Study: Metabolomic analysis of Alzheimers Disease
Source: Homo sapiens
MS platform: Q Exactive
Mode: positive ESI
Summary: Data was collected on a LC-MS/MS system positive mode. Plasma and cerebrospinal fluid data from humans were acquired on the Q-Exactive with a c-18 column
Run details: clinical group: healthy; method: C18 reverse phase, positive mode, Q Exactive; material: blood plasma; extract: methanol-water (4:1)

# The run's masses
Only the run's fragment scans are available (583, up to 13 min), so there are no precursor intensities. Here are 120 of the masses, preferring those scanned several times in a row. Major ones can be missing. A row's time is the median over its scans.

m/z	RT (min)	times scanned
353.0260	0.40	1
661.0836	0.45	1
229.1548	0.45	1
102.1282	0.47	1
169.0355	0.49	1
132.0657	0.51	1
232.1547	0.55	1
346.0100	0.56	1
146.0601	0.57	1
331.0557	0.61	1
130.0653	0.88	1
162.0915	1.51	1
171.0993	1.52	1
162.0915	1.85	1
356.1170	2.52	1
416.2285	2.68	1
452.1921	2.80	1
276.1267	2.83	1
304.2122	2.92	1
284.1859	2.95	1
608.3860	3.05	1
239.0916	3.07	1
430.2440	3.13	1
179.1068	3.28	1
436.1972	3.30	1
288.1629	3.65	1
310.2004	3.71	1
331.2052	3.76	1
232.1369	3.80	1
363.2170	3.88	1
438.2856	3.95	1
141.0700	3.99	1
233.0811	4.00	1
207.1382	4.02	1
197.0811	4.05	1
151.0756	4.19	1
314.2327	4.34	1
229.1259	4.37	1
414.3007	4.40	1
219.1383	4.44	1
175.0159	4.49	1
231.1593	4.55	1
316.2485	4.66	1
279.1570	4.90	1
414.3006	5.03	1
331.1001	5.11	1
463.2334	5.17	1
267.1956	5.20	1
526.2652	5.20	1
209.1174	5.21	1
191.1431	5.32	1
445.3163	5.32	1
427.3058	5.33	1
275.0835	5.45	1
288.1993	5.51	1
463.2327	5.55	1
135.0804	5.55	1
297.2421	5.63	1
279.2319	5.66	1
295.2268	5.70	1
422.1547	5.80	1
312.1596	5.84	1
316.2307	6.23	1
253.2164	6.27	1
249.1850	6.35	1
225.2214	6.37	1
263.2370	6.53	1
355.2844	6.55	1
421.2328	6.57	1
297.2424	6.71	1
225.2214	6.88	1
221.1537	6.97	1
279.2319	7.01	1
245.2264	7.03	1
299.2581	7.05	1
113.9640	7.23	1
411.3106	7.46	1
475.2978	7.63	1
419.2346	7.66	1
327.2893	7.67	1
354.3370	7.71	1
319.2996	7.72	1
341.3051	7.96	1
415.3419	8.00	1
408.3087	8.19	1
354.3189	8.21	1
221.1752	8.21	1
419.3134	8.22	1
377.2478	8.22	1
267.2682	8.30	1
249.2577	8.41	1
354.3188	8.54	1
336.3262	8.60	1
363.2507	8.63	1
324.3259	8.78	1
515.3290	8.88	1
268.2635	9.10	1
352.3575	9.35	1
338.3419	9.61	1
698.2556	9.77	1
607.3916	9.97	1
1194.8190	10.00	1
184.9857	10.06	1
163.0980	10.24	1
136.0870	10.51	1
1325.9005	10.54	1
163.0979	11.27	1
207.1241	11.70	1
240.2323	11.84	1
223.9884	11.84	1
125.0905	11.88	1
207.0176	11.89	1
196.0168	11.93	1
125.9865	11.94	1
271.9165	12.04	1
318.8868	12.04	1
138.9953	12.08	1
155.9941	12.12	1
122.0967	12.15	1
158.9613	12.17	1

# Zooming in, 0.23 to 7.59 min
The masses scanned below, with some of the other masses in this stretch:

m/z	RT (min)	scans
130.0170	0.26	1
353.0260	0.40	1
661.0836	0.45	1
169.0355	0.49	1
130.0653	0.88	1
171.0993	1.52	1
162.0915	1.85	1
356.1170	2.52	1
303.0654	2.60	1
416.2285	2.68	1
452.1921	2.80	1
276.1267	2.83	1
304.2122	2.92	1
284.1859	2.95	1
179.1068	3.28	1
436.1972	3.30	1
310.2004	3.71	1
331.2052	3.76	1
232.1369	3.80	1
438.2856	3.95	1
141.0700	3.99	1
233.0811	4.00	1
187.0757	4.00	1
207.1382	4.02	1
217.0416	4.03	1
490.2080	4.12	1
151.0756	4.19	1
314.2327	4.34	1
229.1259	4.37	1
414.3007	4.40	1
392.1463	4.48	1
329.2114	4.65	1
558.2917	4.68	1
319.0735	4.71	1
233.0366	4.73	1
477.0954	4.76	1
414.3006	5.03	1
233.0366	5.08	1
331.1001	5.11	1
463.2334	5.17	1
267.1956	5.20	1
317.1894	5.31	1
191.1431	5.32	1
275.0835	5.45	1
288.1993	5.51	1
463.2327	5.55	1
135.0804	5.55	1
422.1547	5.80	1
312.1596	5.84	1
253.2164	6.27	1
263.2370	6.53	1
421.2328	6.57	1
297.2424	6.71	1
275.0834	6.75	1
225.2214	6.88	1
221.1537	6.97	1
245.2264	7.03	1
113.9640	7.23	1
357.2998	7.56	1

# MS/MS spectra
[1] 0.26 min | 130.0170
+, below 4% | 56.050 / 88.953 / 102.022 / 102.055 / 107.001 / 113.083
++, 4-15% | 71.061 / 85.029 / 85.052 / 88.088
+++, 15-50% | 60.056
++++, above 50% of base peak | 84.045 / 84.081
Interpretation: No formula scored well. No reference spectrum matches.

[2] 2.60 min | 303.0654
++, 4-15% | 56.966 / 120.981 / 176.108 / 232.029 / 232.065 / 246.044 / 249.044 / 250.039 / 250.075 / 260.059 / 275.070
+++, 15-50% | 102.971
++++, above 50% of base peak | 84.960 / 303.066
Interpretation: Likely calcium adduct ion: CaC13H15N2O4+. Estimated probability 0.56.

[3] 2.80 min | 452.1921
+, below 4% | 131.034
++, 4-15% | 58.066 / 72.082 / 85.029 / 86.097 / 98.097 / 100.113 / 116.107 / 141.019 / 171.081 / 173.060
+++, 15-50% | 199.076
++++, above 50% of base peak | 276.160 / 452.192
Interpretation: [M+H]+ of C22H29NO9; a weak lead is CC(C)NCC(O)COc1ccc(OC2OC(C(=O)O)C(O)C(O)C2O)c2ccccc12 or something close to it. Estimated probability 0.51. Class: Organooxygen compounds.
Peaks:
- 58.066: C3H8N+
- 72.082: C4H10N+
- 85.029: C4H5O2+
- 86.097: C5H12N+
- 98.097: C6H12N+
- 100.113: C6H14N+
- 116.107: C6H14NO+
- 141.019: C6H5O4+
- 171.081: C12H11O+
- 173.060: C11H9O2+
- 199.076: C13H11O2+
- 276.160: C16H22NO3+ loss of C6H8O6
- 452.192: C22H30NO9+ precursor

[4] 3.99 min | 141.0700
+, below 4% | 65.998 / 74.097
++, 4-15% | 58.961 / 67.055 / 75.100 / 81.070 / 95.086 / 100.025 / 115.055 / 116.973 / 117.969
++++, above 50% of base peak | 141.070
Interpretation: The ion is C11H9+. May be an in-source fragment.

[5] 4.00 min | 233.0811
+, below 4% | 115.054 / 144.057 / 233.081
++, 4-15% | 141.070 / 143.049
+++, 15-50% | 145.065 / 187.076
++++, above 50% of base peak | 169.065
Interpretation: Likely formula C13H12O4 ([M+H]+, ion C13H13O4+). Estimated probability 0.98. Class: Naphthalenes.
Structure candidates for C13H12O4 [M+H]+, most likely first:
- 2-hydroxy-3-naphthalen-1-yloxypropanoic acid, O=C(O)C(O)COc1cccc2ccccc12: 0.46
- not listed: 0.54
Peaks:
- 141.070: C11H9+ loss of C2H4O4
- 143.049: C10H7O+ loss of C3H6O3
- 145.065: C10H9O+ loss of C3H4O3
- 169.065: C12H9O+ loss of CH2O2 + H2O
- 187.076: C12H11O2+ loss of CH2O2
- 233.081: C13H13O4+ precursor

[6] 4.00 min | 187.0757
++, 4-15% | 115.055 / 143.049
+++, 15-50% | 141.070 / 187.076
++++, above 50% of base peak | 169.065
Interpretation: The ion is C12H11O2+. May be an in-source fragment. Estimated probability 1.00.
Peaks:
- 115.055: C9H7+ loss of C3H4O2
- 141.070: C11H9+ loss of CH2O2
- 143.049: C10H7O+ loss of C2H4O
- 169.065: C12H9O+ loss of H2O
- 187.076: C12H11O2+ precursor

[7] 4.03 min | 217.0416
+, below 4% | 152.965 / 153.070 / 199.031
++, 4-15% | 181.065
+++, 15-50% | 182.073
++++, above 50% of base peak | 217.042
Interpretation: The ion is C13H10ClO+. Estimated probability 0.98.
Peaks:
- 153.070: C12H9+ loss of CHClO
- 181.065: C13H9O+ loss of HCl
- 182.073: C13H10O+•
- 217.042: C13H10ClO+ precursor

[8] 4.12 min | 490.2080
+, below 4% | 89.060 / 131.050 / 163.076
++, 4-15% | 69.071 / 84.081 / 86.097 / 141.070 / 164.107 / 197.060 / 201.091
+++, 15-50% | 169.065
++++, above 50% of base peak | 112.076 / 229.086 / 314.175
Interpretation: Likely formula C25H31NO9 ([M+H]+, ion C25H32NO9+). Estimated probability 0.89. Class: Organooxygen compounds.
Structure candidates for C25H31NO9 [M+H]+, most likely first:
- COc1cc(C=CC=CC=CC(=O)N2CCCCC2)ccc1OC1OC(C(=O)O)C(O)C(O)C1O (in silico): 0.15
- not listed: 0.85
Peaks:
- 69.071: C5H9+
- 84.081: C5H10N+
- 86.097: C5H12N+
- 112.076: C6H10NO+
- 141.070: C11H9+
- 164.107: C10H14NO+
- 169.065: C12H9O+
- 197.060: C13H9O2+
- 201.091: C13H13O2+
- 229.086: C14H13O3+
- 314.175: C19H24NO3+ loss of C6H8O6

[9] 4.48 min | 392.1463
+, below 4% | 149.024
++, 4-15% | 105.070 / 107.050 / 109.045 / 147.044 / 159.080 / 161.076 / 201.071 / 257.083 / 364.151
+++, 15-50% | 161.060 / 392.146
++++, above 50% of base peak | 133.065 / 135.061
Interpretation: Level 2: Ezetimibe | C24H21F2NO3 | [M+H-H2O]+ | C(O)(CCC1C(=O)N(c2ccc(F)cc2)C1c1ccc(O)cc1)c1ccc(F)cc1 No standard was run, so an isomer is possible. Compound class: Organoheterocyclic compounds / Lactams.
Peaks:
- 105.070: C8H9+
- 107.050: C7H7O+
- 109.045: C7H6F+ fluorobenzyl
- 133.065: C9H9O+
- 135.061: C9H8F+
- 147.044: C9H7O2+
- 161.060: C10H9O2+
- 392.146: C24H20F2NO2+ precursor

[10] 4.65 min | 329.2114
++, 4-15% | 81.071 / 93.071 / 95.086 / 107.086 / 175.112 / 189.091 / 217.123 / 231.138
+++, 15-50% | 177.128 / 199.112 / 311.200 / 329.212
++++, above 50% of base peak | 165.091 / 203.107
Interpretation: The ion is C21H29O3+. Estimated probability 1.00.
Peaks:
- 81.071: C6H9+
- 93.071: C7H9+
- 95.086: C7H11+
- 107.086: C8H11+
- 165.091: C10H13O2+ loss of C11H16O
- 175.112: C12H15O+ loss of C9H14O2
- 177.128: C12H17O+ loss of C9H12O2
- 189.091: C12H13O2+ loss of C9H16O
- 199.112: C14H15O+ loss of C7H14O2
- 203.107: C13H15O2+ loss of C8H14O
- 217.123: C14H17O2+ loss of C7H12O
- 231.138: C15H19O2+ loss of C6H10O
- 329.212: C21H29O3+ precursor

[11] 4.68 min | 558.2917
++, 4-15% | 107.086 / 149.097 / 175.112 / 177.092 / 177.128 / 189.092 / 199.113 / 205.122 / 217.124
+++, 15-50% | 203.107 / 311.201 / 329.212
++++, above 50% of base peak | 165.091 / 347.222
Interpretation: Likely formula C27H40O11 ([M+NH4]+, ion C27H44NO11+). Estimated probability 0.96.
Peaks:
- 107.086: C8H11+
- 149.097: C10H13O+
- 165.091: C10H13O2+
- 175.112: C12H15O+
- 177.092: C11H13O2+
- 177.128: C12H17O+
- 189.092: C12H13O2+
- 199.113: C14H15O+
- 203.107: C13H15O2+
- 205.122: C13H17O2+
- 217.124: C14H17O2+
- 329.212: C21H29O3+
- 347.222: C21H31O4+

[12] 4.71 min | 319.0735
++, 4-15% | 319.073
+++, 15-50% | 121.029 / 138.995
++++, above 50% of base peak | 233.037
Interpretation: Fenofibric acid, CC(C)(Oc1ccc(C(=O)c2ccc(Cl)cc2)cc1)C(=O)O or a close isomer (C17H15ClO4, [M+H]+). Estimated probability 0.99. Class: Benzene and substituted derivatives.
Structure candidates for C17H15ClO4 [M+H]+, most likely first:
- Fenofibric acid, CC(C)(Oc1ccc(C(=O)c2ccc(Cl)cc2)cc1)C(=O)O: 0.48
- not listed: 0.52
Peaks:
- 121.029: C7H5O2+ loss of C10H11ClO2
- 138.995: C7H4ClO+ loss of C10H12O3
- 233.037: C13H10ClO2+ loss of C4H6O2
- 319.073: C17H16ClO4+ precursor

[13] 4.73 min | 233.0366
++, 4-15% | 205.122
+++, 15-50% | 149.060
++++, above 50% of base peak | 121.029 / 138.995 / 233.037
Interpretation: Likely formula C13H9ClO2 ([M+H]+, ion C13H10ClO2+). Estimated probability 0.98. Class: Benzene and substituted derivatives.
Structure candidates for C13H9ClO2 [M+H]+, most likely first:
- 4-Chloro-4'-hydroxybenzophenone, O=C(c1ccc(O)cc1)c1ccc(Cl)cc1: 0.11
- not listed: 0.89
Peaks:
- 121.029: C7H5O2+ loss of C6H5Cl
- 138.995: C7H4ClO+ loss of C6H6O
- 149.060: C9H9O2+ loss of C4HCl
- 233.037: C13H10ClO2+ precursor

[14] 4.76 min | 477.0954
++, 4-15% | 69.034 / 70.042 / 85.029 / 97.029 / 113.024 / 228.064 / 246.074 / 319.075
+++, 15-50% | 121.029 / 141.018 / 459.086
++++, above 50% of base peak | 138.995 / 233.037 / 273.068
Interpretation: Best ion formula, uncertain: C23H22ClO9+. Estimated probability 0.76.
Peaks:
- 69.034: C4H5O+
- 85.029: C4H5O2+
- 97.029: C5H5O2+
- 113.024: C5H5O3+
- 121.029: C7H5O2+
- 138.995: C7H4ClO+
- 141.018: C6H5O4+
- 233.037: C13H10ClO2+
- 273.068: C16H14ClO2+
- 319.075: C17H16ClO4+ loss of C6H6O5
- 459.086: C23H20ClO8+ loss of H2O

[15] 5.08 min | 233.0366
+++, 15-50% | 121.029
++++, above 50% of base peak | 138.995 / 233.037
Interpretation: Likely formula C13H9ClO2 ([M+H]+, ion C13H10ClO2+). Estimated probability 0.98. Class: Benzene and substituted derivatives.
Structure candidates for C13H9ClO2 [M+H]+, most likely first:
- 4-Chloro-4'-hydroxybenzophenone, O=C(c1ccc(O)cc1)c1ccc(Cl)cc1: 0.11
- not listed: 0.89
Peaks:
- 121.029: C7H5O2+ loss of C6H5Cl
- 138.995: C7H4ClO+ loss of C6H6O
- 233.037: C13H10ClO2+ precursor

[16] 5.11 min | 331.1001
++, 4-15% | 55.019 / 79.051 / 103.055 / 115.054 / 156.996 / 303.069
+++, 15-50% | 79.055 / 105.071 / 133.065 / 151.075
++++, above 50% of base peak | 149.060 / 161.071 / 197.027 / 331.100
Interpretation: [M+H]+ of C18H18O4S, probably 4,4'-Sulfonylbis[2-(prop-2-en-1-yl)phenol], C=CCc1cc(S(=O)(=O)c2ccc(O)c(CC=C)c2)ccc1O. Estimated probability 0.72. Class: Benzene and substituted derivatives.
Structure candidates for C18H18O4S [M+H]+, most likely first:
- 4,4'-Sulfonylbis[2-(prop-2-en-1-yl)phenol], C=CCc1cc(S(=O)(=O)c2ccc(O)c(CC=C)c2)ccc1O: 0.72
- 1-prop-2-enoxy-4-(4-prop-2-enoxyphenyl)sulfonylbenzene, C=CCOc1ccc(S(=O)(=O)c2ccc(OCC=C)cc2)cc1: 0.07
- not listed: 0.21
Peaks:
- 55.019: C3H3O+
- 79.055: C6H7+
- 103.055: C8H7+
- 105.071: C8H9+
- 115.054: C9H7+
- 133.065: C9H9O+ loss of C9H10O3S
- 149.060: C9H9O2+ loss of C9H10O2S
- 151.075: C9H11O2+ loss of C9H8O2S
- 156.996: C6H5O3S+ loss of C12H14O
- 197.027: C9H9O3S+ loss of C9H10O
- 303.069: C16H15O4S+ loss of C2H4
- 331.100: C18H19O4S+ precursor

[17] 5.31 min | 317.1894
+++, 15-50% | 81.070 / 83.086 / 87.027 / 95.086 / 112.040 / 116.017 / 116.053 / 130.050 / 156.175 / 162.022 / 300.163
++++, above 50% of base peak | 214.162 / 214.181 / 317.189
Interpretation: Likely formula C15H28N2O3S ([M+H]+, ion C15H29N2O3S+). Estimated probability 0.97. Class: Carboxylic acids and derivatives.
Structure candidates for C15H28N2O3S [M+H]+, most likely first:
- CCCCCCCCCC1NC(C(=O)NCC(=O)O)CS1 (in silico): 0.22
- not listed: 0.78
Peaks:
- 81.070: C6H9+
- 83.086: C6H11+
- 87.027: C4H7S+
- 95.086: C7H11+
- 112.040: C5H6NO2+
- 116.017: C4H6NOS+
- 116.053: C5H10NS+
- 130.050: C5H8NO3+ loss of C10H21NS
- 156.175: C10H22N+ loss of C5H7NO3S
- 162.022: C5H8NO3S+ loss of C10H21N
- 214.162: C12H24NS+ loss of C3H5NO3
- 214.181: C12H24NO2+ loss of C3H5NOS
- 300.163: C15H26NO3S+ loss of NH3
- 317.189: C15H29N2O3S+ precursor

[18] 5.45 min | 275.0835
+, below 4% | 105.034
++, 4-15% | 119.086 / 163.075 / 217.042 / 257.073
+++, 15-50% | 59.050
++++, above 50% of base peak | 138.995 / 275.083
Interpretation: Likely formula C16H15ClO2 ([M+H]+, ion C16H16ClO2+). Estimated probability 0.97. Class: Benzene and substituted derivatives.
Peaks:
- 59.050: C3H7O+
- 119.086: C9H11+ loss of C7H5ClO2
- 138.995: C7H4ClO+ loss of C9H12O
- 163.075: C10H11O2+ loss of C6H5Cl
- 217.042: C13H10ClO+ loss of C3H6O
- 257.073: C16H14ClO+ loss of H2O
- 275.083: C16H16ClO2+ precursor

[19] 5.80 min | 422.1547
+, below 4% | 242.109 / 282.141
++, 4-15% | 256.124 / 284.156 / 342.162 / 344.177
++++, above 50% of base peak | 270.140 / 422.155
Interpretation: [M+H]+ of C20H24FN3O4S; a weak lead is CC(C)c1nc(N(C)S(C)(=O)=O)nc(-c2ccc(F)cc2)c1C=CC1OCCO1 or something close to it. Estimated probability 0.52.
Peaks:
- 256.124: C15H15FN3+ loss of C5H10O4S
- 270.140: C16H17FN3+ loss of C4H8O4S
- 284.156: C17H19FN3+ loss of C3H6O4S
- 342.162: C19H21FN3O2+ loss of CH4O2S
- 344.177: C19H23FN3O2+ loss of CH2O2S
- 422.155: C20H25FN3O4S+ precursor

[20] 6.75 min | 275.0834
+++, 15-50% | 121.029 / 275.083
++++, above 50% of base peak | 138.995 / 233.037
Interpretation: Likely formula C16H15ClO2 ([M+H]+, ion C16H16ClO2+). Estimated probability 0.99. Class: Benzene and substituted derivatives.
Peaks:
- 121.029: C7H5O2+ loss of C9H11Cl
- 138.995: C7H4ClO+ loss of C9H12O
- 233.037: C13H10ClO2+ loss of C3H6
- 275.083: C16H16ClO2+ precursor

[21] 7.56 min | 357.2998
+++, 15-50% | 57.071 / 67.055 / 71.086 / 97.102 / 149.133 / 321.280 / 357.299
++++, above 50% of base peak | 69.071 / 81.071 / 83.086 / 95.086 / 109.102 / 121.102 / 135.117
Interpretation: Likely formula C21H40O4 ([M+H]+, ion C21H41O4+). Estimated probability 0.94. Class: Fatty Acyls.
Structure candidates for C21H40O4 [M+H]+, most likely first:
- Japanic acid, O=C(O)CCCCCCCCCCCCCCCCCCCC(=O)O: 0.46
- not listed: 0.54
Peaks:
- 57.071: C4H9+
- 67.055: C5H7+
- 69.071: C5H9+
- 71.086: C5H11+
- 81.071: C6H9+
- 83.086: C6H11+
- 95.086: C7H11+
- 97.102: C7H13+
- 109.102: C8H13+
- 121.102: C9H13+
- 135.117: C10H15+
- 149.133: C11H17+
- 321.280: C21H37O2+ loss of 2 H2O
- 357.299: C21H41O4+ precursor

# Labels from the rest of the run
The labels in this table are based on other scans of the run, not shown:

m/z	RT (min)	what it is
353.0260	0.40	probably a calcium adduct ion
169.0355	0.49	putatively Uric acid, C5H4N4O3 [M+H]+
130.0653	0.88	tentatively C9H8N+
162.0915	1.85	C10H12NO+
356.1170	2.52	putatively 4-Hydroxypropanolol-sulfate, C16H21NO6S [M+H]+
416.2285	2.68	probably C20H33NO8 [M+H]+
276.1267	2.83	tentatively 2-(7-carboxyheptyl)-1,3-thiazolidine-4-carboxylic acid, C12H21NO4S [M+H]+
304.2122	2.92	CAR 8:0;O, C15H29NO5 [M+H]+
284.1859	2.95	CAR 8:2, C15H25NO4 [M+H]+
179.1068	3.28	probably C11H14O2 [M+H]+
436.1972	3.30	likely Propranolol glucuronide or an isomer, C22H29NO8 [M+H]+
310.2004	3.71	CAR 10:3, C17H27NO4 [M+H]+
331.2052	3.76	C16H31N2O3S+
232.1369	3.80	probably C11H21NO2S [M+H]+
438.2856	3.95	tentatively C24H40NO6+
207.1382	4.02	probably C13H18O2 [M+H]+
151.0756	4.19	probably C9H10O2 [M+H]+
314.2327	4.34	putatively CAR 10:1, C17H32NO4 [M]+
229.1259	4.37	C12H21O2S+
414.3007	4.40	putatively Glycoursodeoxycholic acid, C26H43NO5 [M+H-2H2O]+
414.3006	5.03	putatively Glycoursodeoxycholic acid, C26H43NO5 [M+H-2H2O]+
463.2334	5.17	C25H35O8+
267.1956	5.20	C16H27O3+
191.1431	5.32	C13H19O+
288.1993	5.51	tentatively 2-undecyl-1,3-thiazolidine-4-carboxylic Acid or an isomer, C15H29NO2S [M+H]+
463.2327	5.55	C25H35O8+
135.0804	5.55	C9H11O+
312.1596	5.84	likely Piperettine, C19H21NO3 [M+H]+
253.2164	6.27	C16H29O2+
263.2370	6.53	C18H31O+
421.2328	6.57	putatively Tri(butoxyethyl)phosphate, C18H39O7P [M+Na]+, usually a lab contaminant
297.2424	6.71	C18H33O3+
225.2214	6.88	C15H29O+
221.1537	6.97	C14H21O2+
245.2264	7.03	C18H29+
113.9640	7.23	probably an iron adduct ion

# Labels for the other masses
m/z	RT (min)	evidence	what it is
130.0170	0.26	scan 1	unknown
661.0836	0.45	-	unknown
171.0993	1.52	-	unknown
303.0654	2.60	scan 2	probably a calcium adduct ion
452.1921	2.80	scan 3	tentatively CC(C)NCC(O)COc1ccc(OC2OC(C(=O)O)C(O)C(O)C2O)c2ccccc12 or an isomer, C22H29NO9 [M+H]+
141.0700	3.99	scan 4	probably C11H9+
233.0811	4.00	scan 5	probably C13H12O4 [M+H]+
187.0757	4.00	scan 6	C12H11O2+
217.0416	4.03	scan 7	C13H10ClO+
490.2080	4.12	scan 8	probably C25H31NO9 [M+H]+
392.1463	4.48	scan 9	putatively Ezetimibe, C24H21F2NO3 [M+H-H2O]+
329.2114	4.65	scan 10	C21H29O3+
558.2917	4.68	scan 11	probably C27H40O11 [M+NH4]+
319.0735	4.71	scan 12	Fenofibric acid or an isomer, C17H15ClO4 [M+H]+
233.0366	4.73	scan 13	probably C13H9ClO2 [M+H]+
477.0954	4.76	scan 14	tentatively C23H22ClO9+
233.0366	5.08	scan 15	probably C13H9ClO2 [M+H]+
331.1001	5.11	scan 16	likely 4,4'-Sulfonylbis[2-(prop-2-en-1-yl)phenol], C18H18O4S [M+H]+, usually a lab contaminant
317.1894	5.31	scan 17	probably C15H28N2O3S [M+H]+
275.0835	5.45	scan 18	probably C16H15ClO2 [M+H]+
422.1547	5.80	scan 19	tentatively CC(C)c1nc(N(C)S(C)(=O)=O)nc(-c2ccc(F)cc2)c1C=CC1OCCO1 or an isomer, C20H24FN3O4S [M+H]+
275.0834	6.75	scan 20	probably C16H15ClO2 [M+H]+
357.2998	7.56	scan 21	probably C21H40O4 [M+H]+